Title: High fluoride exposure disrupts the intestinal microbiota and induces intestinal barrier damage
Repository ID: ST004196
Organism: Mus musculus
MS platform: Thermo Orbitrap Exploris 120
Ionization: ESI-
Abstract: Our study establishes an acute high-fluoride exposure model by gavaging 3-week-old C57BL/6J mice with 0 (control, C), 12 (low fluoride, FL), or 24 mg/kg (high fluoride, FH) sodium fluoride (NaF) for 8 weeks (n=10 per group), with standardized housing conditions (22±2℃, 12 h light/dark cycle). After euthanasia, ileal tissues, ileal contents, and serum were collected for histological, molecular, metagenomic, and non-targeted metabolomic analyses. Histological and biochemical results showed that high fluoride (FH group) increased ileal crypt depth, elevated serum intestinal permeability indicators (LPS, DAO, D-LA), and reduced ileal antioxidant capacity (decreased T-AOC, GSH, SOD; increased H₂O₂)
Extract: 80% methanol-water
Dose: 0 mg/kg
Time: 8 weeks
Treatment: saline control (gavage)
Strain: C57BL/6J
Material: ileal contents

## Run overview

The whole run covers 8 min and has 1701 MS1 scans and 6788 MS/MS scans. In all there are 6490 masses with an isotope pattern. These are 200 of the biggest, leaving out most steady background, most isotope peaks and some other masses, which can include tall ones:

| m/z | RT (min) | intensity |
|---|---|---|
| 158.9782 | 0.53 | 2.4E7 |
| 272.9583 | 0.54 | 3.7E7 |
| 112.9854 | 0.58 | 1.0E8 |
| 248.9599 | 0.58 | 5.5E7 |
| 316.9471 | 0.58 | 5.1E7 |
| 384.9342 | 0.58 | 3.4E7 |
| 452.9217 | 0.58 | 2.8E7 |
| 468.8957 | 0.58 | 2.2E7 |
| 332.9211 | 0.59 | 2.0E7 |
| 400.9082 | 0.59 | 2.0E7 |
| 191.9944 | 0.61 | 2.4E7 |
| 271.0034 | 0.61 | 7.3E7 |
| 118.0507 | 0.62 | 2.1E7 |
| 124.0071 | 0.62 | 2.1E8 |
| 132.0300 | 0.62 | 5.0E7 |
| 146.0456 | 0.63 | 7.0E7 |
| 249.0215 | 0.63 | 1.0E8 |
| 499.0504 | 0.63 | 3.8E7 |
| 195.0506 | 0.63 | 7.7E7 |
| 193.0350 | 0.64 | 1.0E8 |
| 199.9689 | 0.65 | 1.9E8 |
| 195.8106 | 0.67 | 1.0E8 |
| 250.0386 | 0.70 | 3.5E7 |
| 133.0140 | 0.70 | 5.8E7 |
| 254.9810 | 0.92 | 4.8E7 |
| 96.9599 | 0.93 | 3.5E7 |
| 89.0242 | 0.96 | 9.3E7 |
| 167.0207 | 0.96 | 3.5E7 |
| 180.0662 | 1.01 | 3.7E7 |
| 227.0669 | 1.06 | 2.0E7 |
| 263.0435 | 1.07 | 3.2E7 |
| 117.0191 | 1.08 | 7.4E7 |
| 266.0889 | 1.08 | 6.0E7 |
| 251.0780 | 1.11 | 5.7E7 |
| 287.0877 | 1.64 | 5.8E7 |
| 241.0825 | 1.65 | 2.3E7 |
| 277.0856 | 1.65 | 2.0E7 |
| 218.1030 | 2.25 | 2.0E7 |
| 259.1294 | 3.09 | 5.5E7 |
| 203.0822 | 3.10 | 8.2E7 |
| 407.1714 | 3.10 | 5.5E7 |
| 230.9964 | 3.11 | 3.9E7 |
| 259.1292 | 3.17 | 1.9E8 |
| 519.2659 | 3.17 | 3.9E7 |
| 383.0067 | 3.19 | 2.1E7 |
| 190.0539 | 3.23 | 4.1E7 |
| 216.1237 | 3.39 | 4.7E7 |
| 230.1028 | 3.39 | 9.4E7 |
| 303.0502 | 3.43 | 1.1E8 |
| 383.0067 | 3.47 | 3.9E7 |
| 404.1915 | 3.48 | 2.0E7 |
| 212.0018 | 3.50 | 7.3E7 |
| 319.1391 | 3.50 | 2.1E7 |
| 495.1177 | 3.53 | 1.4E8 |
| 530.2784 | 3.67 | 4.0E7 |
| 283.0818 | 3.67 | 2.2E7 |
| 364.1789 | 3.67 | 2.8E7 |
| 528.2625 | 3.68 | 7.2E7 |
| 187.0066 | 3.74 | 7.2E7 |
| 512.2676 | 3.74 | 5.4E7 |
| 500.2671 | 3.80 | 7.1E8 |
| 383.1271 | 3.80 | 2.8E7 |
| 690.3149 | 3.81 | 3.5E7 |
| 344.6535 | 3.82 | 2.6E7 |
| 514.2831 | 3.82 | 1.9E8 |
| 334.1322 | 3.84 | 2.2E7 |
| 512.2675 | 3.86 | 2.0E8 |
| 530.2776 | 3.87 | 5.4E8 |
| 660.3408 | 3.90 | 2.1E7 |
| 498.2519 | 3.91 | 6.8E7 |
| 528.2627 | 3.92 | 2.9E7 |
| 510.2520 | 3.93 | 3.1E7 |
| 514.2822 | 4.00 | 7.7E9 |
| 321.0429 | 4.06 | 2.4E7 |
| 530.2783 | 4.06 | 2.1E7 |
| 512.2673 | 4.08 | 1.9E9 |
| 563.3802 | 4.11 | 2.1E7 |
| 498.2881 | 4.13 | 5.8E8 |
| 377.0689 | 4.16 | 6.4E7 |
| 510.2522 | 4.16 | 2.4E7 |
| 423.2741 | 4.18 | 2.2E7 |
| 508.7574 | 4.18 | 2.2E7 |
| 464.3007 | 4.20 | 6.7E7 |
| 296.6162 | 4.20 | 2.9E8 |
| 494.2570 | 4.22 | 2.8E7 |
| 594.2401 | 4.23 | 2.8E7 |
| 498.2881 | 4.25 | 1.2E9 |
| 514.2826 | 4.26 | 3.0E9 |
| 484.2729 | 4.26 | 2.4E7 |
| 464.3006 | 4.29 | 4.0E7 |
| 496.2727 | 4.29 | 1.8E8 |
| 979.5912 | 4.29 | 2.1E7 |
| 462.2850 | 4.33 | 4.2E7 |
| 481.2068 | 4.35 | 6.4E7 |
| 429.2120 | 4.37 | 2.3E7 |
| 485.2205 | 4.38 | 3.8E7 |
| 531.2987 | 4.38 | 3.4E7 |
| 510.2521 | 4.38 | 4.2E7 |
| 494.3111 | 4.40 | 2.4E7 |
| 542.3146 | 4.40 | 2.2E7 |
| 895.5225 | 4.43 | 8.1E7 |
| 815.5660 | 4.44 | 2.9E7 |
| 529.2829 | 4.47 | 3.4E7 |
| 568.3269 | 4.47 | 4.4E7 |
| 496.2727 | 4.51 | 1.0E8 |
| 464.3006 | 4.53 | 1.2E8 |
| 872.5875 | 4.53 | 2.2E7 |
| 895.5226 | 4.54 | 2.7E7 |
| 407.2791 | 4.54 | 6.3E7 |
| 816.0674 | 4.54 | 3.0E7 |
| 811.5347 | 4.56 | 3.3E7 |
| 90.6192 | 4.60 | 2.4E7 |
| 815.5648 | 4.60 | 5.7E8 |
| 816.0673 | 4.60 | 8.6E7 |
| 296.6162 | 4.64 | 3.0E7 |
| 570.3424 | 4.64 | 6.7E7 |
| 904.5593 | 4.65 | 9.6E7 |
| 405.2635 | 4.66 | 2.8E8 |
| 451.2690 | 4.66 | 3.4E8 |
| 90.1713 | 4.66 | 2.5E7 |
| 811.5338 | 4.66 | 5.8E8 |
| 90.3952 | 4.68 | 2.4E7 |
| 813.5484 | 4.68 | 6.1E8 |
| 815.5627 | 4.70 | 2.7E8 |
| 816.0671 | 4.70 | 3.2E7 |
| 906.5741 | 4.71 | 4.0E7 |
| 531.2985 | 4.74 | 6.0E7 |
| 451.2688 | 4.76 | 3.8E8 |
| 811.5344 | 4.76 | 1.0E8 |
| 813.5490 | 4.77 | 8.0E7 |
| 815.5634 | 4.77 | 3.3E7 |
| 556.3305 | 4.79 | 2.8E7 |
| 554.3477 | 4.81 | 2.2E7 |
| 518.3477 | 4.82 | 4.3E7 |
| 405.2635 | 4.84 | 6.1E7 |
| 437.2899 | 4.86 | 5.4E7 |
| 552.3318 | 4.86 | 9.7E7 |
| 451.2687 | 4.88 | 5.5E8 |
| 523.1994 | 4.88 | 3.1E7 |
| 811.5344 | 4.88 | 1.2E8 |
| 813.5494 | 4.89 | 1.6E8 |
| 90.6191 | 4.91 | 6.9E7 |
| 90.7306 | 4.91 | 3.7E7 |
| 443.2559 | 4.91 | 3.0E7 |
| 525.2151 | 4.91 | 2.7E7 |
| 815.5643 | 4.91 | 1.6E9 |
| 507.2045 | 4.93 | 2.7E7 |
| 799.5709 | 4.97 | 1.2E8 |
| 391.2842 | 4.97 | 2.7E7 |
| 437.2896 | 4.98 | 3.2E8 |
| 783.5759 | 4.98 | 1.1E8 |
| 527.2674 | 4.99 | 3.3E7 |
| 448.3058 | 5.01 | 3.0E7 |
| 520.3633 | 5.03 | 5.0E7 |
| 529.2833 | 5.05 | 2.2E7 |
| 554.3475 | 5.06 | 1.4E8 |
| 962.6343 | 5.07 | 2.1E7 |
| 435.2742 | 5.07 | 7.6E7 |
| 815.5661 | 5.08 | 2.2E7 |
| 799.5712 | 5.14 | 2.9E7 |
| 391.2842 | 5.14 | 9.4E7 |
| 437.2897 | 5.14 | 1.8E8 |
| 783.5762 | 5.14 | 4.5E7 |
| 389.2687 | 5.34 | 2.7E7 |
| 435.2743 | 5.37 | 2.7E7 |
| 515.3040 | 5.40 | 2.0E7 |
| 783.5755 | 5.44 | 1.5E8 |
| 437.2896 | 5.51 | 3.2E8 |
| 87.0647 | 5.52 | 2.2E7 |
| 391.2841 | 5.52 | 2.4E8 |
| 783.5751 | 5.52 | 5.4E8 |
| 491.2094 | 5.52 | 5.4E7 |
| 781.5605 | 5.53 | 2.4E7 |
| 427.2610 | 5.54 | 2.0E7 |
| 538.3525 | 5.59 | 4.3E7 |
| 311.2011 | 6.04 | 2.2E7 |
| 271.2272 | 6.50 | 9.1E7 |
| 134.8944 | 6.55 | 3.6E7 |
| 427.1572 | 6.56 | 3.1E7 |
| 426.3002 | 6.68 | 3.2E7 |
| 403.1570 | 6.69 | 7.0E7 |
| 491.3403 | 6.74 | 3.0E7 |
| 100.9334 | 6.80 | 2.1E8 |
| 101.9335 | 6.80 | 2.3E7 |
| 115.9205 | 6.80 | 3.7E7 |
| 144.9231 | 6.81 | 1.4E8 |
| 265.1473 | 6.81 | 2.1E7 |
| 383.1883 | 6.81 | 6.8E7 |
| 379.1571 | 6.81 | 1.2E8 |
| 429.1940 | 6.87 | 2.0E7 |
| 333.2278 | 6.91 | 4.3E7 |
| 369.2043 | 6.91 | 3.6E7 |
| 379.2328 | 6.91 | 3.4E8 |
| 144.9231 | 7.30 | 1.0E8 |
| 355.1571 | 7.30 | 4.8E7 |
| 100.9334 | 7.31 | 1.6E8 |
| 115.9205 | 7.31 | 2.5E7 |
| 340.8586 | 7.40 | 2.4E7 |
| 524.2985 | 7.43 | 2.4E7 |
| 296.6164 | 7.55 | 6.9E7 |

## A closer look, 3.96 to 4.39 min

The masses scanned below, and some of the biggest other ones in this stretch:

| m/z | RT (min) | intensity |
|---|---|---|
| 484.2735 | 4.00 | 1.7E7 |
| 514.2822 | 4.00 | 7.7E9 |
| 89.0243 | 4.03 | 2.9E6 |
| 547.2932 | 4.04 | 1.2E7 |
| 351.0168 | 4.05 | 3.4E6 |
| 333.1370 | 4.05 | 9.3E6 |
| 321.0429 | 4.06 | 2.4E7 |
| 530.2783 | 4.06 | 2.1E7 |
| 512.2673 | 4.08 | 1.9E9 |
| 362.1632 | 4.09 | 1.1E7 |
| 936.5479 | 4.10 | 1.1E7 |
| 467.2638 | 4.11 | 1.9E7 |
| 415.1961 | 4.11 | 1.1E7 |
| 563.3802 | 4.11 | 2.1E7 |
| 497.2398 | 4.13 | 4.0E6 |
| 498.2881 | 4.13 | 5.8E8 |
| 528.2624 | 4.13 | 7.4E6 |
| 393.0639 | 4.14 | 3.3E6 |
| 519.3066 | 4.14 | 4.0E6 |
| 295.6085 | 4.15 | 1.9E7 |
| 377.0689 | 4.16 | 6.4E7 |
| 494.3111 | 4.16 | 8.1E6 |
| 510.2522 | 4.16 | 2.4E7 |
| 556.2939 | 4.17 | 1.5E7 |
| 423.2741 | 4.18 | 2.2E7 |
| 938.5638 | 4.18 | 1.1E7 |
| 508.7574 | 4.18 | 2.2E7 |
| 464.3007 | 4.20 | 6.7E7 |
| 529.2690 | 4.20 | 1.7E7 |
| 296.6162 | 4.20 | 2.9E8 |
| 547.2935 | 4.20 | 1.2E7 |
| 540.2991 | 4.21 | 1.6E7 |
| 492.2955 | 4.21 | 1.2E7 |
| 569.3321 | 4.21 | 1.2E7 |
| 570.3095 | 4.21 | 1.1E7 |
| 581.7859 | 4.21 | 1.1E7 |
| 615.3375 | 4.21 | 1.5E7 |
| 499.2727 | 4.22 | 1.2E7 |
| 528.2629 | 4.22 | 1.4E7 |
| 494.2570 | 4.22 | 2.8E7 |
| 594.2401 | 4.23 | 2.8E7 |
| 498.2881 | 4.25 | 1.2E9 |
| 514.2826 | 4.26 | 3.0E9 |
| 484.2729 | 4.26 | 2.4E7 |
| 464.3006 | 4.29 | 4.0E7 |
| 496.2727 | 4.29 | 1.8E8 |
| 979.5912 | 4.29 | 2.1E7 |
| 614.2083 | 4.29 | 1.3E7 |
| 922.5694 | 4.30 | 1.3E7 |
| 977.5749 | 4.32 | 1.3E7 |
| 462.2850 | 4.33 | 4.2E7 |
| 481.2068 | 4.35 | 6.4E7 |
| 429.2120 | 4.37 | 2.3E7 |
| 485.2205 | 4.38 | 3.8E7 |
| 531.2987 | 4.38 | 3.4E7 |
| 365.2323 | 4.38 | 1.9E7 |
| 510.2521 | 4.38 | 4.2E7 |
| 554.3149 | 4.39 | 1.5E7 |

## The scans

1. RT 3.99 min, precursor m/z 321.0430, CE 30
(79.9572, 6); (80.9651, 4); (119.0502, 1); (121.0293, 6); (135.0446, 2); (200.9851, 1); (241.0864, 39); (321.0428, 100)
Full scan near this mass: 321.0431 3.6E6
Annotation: Composition C15H13O6S-; not identified further. Confidence 1.00.
Assigned peaks:
- 80.9651 HO3S-
- 121.0293 C7H5O2-
- 241.0864 C15H13O3- (loss of SO3)
- 321.0428 C15H13O6S- (precursor)

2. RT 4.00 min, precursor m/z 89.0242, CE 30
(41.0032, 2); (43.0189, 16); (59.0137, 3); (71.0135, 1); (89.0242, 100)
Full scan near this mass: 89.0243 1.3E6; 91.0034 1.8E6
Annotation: Composition C3H5O3-; not identified further. Confidence 1.00.
Assigned peaks:
- 41.0032 C2HO- (loss of CH4O2)
- 43.0189 C2H3O- (loss of CH2O2)
- 59.0137 C2H3O2- (loss of CH2O)
- 71.0135 C3H3O2- (loss of H2O)
- 89.0242 C3H5O3- (precursor)

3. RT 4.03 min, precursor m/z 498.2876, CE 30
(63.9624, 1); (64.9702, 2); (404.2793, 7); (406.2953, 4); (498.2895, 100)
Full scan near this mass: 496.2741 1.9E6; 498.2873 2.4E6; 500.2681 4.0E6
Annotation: Ion C26H44NO6S-, likely [M-H]- of C26H45NO6S; structure open. Confidence 0.96. Likely class: Steroids and steroid derivatives.
Assigned peaks:
- 64.9702 HO2S-
- 404.2793 C24H38NO4- (loss of C2H6O2S)
- 406.2953 C24H40NO4- (loss of C2H4O2S)
- 498.2895 C26H44NO6S- (precursor)
Ranked candidates for C26H45NO6S [M-H]-:
- CC(CCC(=O)NCCS(=O)O)C1CCC2C3C(O)CC4CC(O)CCC4(C)C3CC(O)C12C: 11%
- CCS(=O)(=O)NC1CC2CC(O)CCC2(C)C2CC(O)C3(C)C(C(C)CCC(=O)O)CCC3C12 (in silico): 4%
- something else: 85%

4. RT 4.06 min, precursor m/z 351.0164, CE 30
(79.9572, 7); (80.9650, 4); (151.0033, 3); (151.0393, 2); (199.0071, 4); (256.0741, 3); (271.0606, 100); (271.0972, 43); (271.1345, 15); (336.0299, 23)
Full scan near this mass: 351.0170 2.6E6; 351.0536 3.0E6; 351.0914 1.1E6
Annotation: Ion formula probably C15H11O8S-. Another ion of the same compound would help confirm this. Confidence 0.60. The spectrum may be mixed.
Assigned peaks:
- 80.9650 HO3S-
- 199.0071 C8H7O4S-
- 271.0606 C15H11O5- (loss of SO3)

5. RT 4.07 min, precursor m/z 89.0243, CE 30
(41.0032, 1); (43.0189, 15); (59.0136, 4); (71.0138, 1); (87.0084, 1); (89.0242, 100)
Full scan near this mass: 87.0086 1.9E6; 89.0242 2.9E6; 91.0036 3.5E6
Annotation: Composition C3H5O3-; not identified further. Confidence 1.00.
Assigned peaks:
- 41.0032 C2HO- (loss of CH4O2)
- 43.0189 C2H3O- (loss of CH2O2)
- 59.0136 C2H3O2- (loss of CH2O)
- 71.0138 C3H3O2- (loss of H2O)
- 89.0242 C3H5O3- (precursor)

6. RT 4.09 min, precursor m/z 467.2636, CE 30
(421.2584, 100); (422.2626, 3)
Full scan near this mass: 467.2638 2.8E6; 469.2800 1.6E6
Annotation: Composition C25H39O8-; not identified further. Confidence 1.00. Likely class: Steroids and steroid derivatives.
Assigned peaks:
- 421.2584 C24H37O6- (loss of CH2O2)

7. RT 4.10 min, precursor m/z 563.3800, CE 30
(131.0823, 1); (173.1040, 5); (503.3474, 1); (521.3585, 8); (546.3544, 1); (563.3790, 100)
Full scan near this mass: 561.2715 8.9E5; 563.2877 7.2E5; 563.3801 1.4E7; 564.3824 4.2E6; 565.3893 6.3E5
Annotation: Composition C30H51N4O6-; not identified further. Confidence 1.00. Likely class: Steroids and steroid derivatives.
Assigned peaks:
- 131.0823 C5H11N2O2-
- 173.1040 C6H13N4O2-
- 503.3474 C29H47N2O5- (loss of CH4N2O)
- 521.3585 C29H49N2O6- (loss of CH2N2)
- 546.3544 C30H48N3O6- (loss of NH3)
- 563.3790 C30H51N4O6- (precursor)

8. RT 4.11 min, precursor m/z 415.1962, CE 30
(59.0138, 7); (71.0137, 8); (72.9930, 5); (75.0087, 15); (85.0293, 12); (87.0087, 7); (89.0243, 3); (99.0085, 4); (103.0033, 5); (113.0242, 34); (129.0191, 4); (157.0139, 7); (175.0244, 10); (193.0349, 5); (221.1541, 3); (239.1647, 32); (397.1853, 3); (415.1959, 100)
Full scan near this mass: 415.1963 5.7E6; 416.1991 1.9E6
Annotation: Composition C20H31O9-; not identified further. Confidence 1.00.
Assigned peaks:
- 59.0138 C2H3O2-
- 71.0137 C3H3O2-
- 72.9930 C2HO3-
- 75.0087 C2H3O3-
- 85.0293 C4H5O2-
- 87.0087 C3H3O3-
- 89.0243 C3H5O3-
- 99.0085 C4H3O3-
- 103.0033 C3H3O4-
- 113.0242 C5H5O3-
- 129.0191 C5H5O4-
- 157.0139 C6H5O5-
- 175.0244 C6H7O6-
- 193.0349 C6H9O7-
- 221.1541 C14H21O2-
- 239.1647 C14H23O3-
- 397.1853 C20H29O8- (loss of H2O)
- 415.1959 C20H31O9- (precursor)

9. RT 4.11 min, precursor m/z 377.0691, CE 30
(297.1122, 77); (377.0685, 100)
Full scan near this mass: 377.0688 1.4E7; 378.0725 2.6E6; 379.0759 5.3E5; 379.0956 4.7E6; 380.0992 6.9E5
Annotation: Ion C18H17O7S-, likely [M-H]- of C18H18O7S; structure open. Confidence 0.96.
Assigned peaks:
- 297.1122 C18H17O4- (loss of SO3)
- 377.0685 C18H17O7S- (precursor)

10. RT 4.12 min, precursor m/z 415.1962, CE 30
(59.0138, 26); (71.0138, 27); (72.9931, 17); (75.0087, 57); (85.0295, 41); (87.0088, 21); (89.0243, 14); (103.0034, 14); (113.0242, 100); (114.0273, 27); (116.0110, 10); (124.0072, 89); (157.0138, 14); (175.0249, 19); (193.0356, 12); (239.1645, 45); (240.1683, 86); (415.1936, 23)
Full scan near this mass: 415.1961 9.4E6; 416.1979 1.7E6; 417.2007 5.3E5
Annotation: Ion C20H31O9-, likely [M-H]- of C20H32O9; structure open. Confidence 0.93.
Assigned peaks:
- 59.0138 C2H3O2-
- 71.0138 C3H3O2-
- 72.9931 C2HO3-
- 75.0087 C2H3O3-
- 85.0295 C4H5O2-
- 87.0088 C3H3O3-
- 89.0243 C3H5O3-
- 103.0034 C3H3O4-
- 113.0242 C5H5O3-
- 157.0138 C6H5O5-
- 175.0249 C6H7O6-
- 193.0356 C6H9O7-
- 239.1645 C14H23O3-
- 415.1936 C20H31O9- (precursor)

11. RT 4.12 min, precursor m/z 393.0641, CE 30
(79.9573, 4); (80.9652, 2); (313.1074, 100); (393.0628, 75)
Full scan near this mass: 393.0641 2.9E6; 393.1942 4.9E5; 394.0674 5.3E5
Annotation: Ion C18H17O8S-, likely [M-H]- of C18H18O8S; structure open. Confidence 0.99.
Assigned peaks:
- 313.1074 C18H17O5- (loss of SO3)
- 393.0628 C18H17O8S- (precursor)

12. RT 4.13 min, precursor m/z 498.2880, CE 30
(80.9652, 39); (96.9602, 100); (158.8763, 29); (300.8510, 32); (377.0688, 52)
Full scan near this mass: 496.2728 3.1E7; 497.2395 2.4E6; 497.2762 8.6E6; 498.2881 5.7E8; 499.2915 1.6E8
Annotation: Ion formula probably C26H44NO6S-. This scan alone may not settle the call. Confidence 0.71.
Assigned peaks:
- 80.9652 HO3S-
- 96.9602 HO4S-

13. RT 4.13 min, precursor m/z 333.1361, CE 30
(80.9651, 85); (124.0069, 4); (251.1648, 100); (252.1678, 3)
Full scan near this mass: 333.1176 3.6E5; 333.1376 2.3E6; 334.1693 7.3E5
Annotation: Tentative formulas, best first: C15H25O6S- 0.32.

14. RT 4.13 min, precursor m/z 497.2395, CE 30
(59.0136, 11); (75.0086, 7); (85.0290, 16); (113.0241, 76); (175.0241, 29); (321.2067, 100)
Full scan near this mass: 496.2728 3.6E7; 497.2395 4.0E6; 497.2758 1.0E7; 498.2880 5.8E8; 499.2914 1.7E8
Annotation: Neutral losses: C6H8O6 to 321.2067. The spectrum may be mixed.

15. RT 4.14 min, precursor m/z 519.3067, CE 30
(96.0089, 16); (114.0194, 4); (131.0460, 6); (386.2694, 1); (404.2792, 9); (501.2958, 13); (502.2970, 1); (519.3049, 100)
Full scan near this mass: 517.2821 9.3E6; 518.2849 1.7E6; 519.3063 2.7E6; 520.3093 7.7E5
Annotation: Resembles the [M-H]- spectrum of Asn-UDCA (CC(CCC(=O)NC(CC(N)=O)C(=O)O)C1CCC2C3C(O)CC4CC(O)CCC4(C)C3CCC12C, m/z 505.3283); the precursor differs by +O -H2. So [M-H]- of C28H44N2O7. The formula is firmer than the structure.
Assigned peaks:
- 96.0089 C4H2NO2-
- 114.0194 C4H4NO3-
- 131.0460 C4H7N2O3-
- 386.2694 C24H36NO3-
- 404.2792 C24H38NO4-
- 501.2958 C28H41N2O6- (loss of H2O)
- 519.3049 C28H43N2O7- (precursor)

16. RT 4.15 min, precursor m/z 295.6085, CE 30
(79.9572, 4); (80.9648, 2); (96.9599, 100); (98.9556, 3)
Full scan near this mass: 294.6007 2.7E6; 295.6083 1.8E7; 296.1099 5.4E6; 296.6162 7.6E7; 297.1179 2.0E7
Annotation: Reads as inorganic or metal-containing ion. Confidence 0.80.

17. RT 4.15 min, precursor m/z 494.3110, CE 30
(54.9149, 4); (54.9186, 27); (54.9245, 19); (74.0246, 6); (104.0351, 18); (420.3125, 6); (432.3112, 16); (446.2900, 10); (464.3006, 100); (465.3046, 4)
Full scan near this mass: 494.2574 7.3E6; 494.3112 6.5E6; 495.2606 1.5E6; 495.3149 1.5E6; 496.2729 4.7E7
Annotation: Neutral losses: CH2O to 464.3006. Tentative formulas, best first: C27H44NO7- 0.82. If right, neutral C27H45NO7, [M-H]-. If C27H44NO7-: assigned ions: 464.3006 C26H42NO6-, 446.2900 C26H40NO5-, 432.3112 C26H42NO4-, 104.0351 C3H6NO3-, 74.0246 C2H4NO2-. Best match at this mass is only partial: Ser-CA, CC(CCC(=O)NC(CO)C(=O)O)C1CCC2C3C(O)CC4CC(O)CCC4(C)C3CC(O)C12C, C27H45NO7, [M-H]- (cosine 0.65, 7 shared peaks). The spectrum may be mixed.

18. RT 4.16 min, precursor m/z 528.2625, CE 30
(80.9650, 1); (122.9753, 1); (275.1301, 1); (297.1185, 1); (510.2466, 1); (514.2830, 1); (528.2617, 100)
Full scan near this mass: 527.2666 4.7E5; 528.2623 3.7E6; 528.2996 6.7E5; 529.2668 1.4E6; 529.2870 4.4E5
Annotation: Ion formula probably C26H42NO8S-. This scan alone may not settle the call.

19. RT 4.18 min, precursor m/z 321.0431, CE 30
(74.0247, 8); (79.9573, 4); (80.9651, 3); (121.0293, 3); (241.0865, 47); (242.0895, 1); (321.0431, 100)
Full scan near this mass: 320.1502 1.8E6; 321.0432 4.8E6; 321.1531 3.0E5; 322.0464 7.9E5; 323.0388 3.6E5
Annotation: Ion C15H13O6S-, likely [M-H]- of C15H14O6S; structure open. Confidence 0.98.
Assigned peaks:
- 80.9651 HO3S-
- 121.0293 C7H5O2-
- 241.0865 C15H13O3- (loss of SO3)
- 321.0431 C15H13O6S- (precursor)
Ranked candidates for C15H14O6S [M-H]-:
- O=S(=O)(O)Oc1ccc(C2COc3cc(O)ccc3C2)cc1: 44%
- O=S(=O)(O)Oc1ccc2c(c1)OCC(c1ccc(O)cc1)C2 (in silico): 3%
- something else: 53%

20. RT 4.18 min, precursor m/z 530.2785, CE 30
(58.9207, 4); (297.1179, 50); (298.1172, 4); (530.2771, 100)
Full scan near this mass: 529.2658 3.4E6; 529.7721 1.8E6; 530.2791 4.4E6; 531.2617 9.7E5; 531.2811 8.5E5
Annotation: Ion formula probably C26H44NO8S-. This scan alone may not settle the call.

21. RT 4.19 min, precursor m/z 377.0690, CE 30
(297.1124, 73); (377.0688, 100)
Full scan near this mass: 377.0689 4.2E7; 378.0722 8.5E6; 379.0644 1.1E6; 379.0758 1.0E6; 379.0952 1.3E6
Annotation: Ion C18H17O7S-, likely [M-H]- of C18H18O7S; structure open. Confidence 0.96.
Assigned peaks:
- 297.1124 C18H17O4- (loss of SO3)
- 377.0688 C18H17O7S- (precursor)

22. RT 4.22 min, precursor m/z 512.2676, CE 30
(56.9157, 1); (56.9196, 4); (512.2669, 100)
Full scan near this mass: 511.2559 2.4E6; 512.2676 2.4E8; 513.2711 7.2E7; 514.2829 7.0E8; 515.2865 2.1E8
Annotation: Ion formula probably C26H42NO7S-. Another ion of the same compound would help confirm this.

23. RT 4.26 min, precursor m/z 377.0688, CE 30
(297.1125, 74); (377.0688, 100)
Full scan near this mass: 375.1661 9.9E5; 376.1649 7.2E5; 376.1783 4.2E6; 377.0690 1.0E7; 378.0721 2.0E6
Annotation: Ion C18H17O7S-, likely [M-H]- of C18H18O7S; structure open. Confidence 0.96.
Assigned peaks:
- 297.1125 C18H17O4- (loss of SO3)
- 377.0688 C18H17O7S- (precursor)

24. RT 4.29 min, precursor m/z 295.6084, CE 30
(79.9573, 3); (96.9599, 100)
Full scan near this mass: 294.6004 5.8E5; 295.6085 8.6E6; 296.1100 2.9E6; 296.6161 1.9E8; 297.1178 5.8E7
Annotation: Reads as inorganic or metal-containing ion. Confidence 0.80.

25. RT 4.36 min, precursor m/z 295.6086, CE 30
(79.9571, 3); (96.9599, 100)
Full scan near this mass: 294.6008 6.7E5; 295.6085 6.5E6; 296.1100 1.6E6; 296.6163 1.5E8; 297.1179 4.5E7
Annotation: Reads as inorganic or metal-containing ion. Confidence 0.80.

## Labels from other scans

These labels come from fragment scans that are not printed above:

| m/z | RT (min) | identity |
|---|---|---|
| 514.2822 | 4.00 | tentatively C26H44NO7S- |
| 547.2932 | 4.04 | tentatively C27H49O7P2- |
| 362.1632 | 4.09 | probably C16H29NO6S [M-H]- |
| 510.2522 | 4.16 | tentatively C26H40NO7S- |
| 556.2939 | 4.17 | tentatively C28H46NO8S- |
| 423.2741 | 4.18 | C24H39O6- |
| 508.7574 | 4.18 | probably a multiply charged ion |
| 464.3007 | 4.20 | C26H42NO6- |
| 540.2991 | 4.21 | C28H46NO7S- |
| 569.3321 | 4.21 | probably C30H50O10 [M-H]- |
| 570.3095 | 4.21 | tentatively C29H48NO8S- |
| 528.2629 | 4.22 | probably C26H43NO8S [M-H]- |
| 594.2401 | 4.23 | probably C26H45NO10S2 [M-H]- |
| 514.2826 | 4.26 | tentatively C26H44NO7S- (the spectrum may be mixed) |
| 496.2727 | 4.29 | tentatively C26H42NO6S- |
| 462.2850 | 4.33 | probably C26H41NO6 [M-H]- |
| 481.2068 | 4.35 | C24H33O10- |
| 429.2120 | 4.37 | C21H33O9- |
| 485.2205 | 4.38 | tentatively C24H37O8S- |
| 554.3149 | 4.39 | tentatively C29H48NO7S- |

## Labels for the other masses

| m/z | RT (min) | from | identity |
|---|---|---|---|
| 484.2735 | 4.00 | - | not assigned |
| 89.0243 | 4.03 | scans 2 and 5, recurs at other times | C3H5O3- (perhaps background, or a peak's tail) |
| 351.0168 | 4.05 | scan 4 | tentatively C15H11O8S- (the spectrum may be mixed) |
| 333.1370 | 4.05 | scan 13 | not assigned |
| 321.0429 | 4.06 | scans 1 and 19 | probably C15H14O6S [M-H]- |
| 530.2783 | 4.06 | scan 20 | tentatively C26H44NO8S- |
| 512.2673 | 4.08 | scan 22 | tentatively C26H42NO7S- |
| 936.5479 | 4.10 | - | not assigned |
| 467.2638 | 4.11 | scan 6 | C25H39O8- |
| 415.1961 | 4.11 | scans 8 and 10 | probably C20H32O9 [M-H]- |
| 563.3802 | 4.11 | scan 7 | C30H51N4O6- |
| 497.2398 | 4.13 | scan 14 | not assigned |
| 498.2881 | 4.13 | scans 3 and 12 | probably C26H45NO6S [M-H]- |
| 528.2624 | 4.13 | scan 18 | tentatively C26H42NO8S- |
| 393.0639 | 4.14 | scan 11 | probably C18H18O8S [M-H]- |
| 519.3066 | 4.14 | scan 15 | probably C28H44N2O7 [M-H]- |
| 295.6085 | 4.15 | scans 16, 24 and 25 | probably an inorganic or metal-containing ion |
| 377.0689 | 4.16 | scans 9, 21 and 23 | probably C18H18O7S [M-H]- |
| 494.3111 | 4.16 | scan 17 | not assigned |
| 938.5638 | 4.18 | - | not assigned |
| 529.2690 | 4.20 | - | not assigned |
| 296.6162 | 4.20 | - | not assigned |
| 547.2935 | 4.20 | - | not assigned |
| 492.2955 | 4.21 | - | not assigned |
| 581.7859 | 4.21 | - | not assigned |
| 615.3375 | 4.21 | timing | probably [M+HCOO]- of the molecule that gives 569.3321 (C30H50O10) |
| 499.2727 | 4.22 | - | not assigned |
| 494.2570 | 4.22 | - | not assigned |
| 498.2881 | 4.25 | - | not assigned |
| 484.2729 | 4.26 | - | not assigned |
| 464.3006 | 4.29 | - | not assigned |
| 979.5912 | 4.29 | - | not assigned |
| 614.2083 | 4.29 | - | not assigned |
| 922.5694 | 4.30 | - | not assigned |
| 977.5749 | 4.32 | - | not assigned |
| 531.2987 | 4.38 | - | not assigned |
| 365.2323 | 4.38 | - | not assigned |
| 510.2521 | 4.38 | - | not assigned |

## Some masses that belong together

- At 4.21 min, 2 masses probably come from one molecule, C30H50O10: 569.3321 [M-H]- and 615.3375 [M+HCOO]-.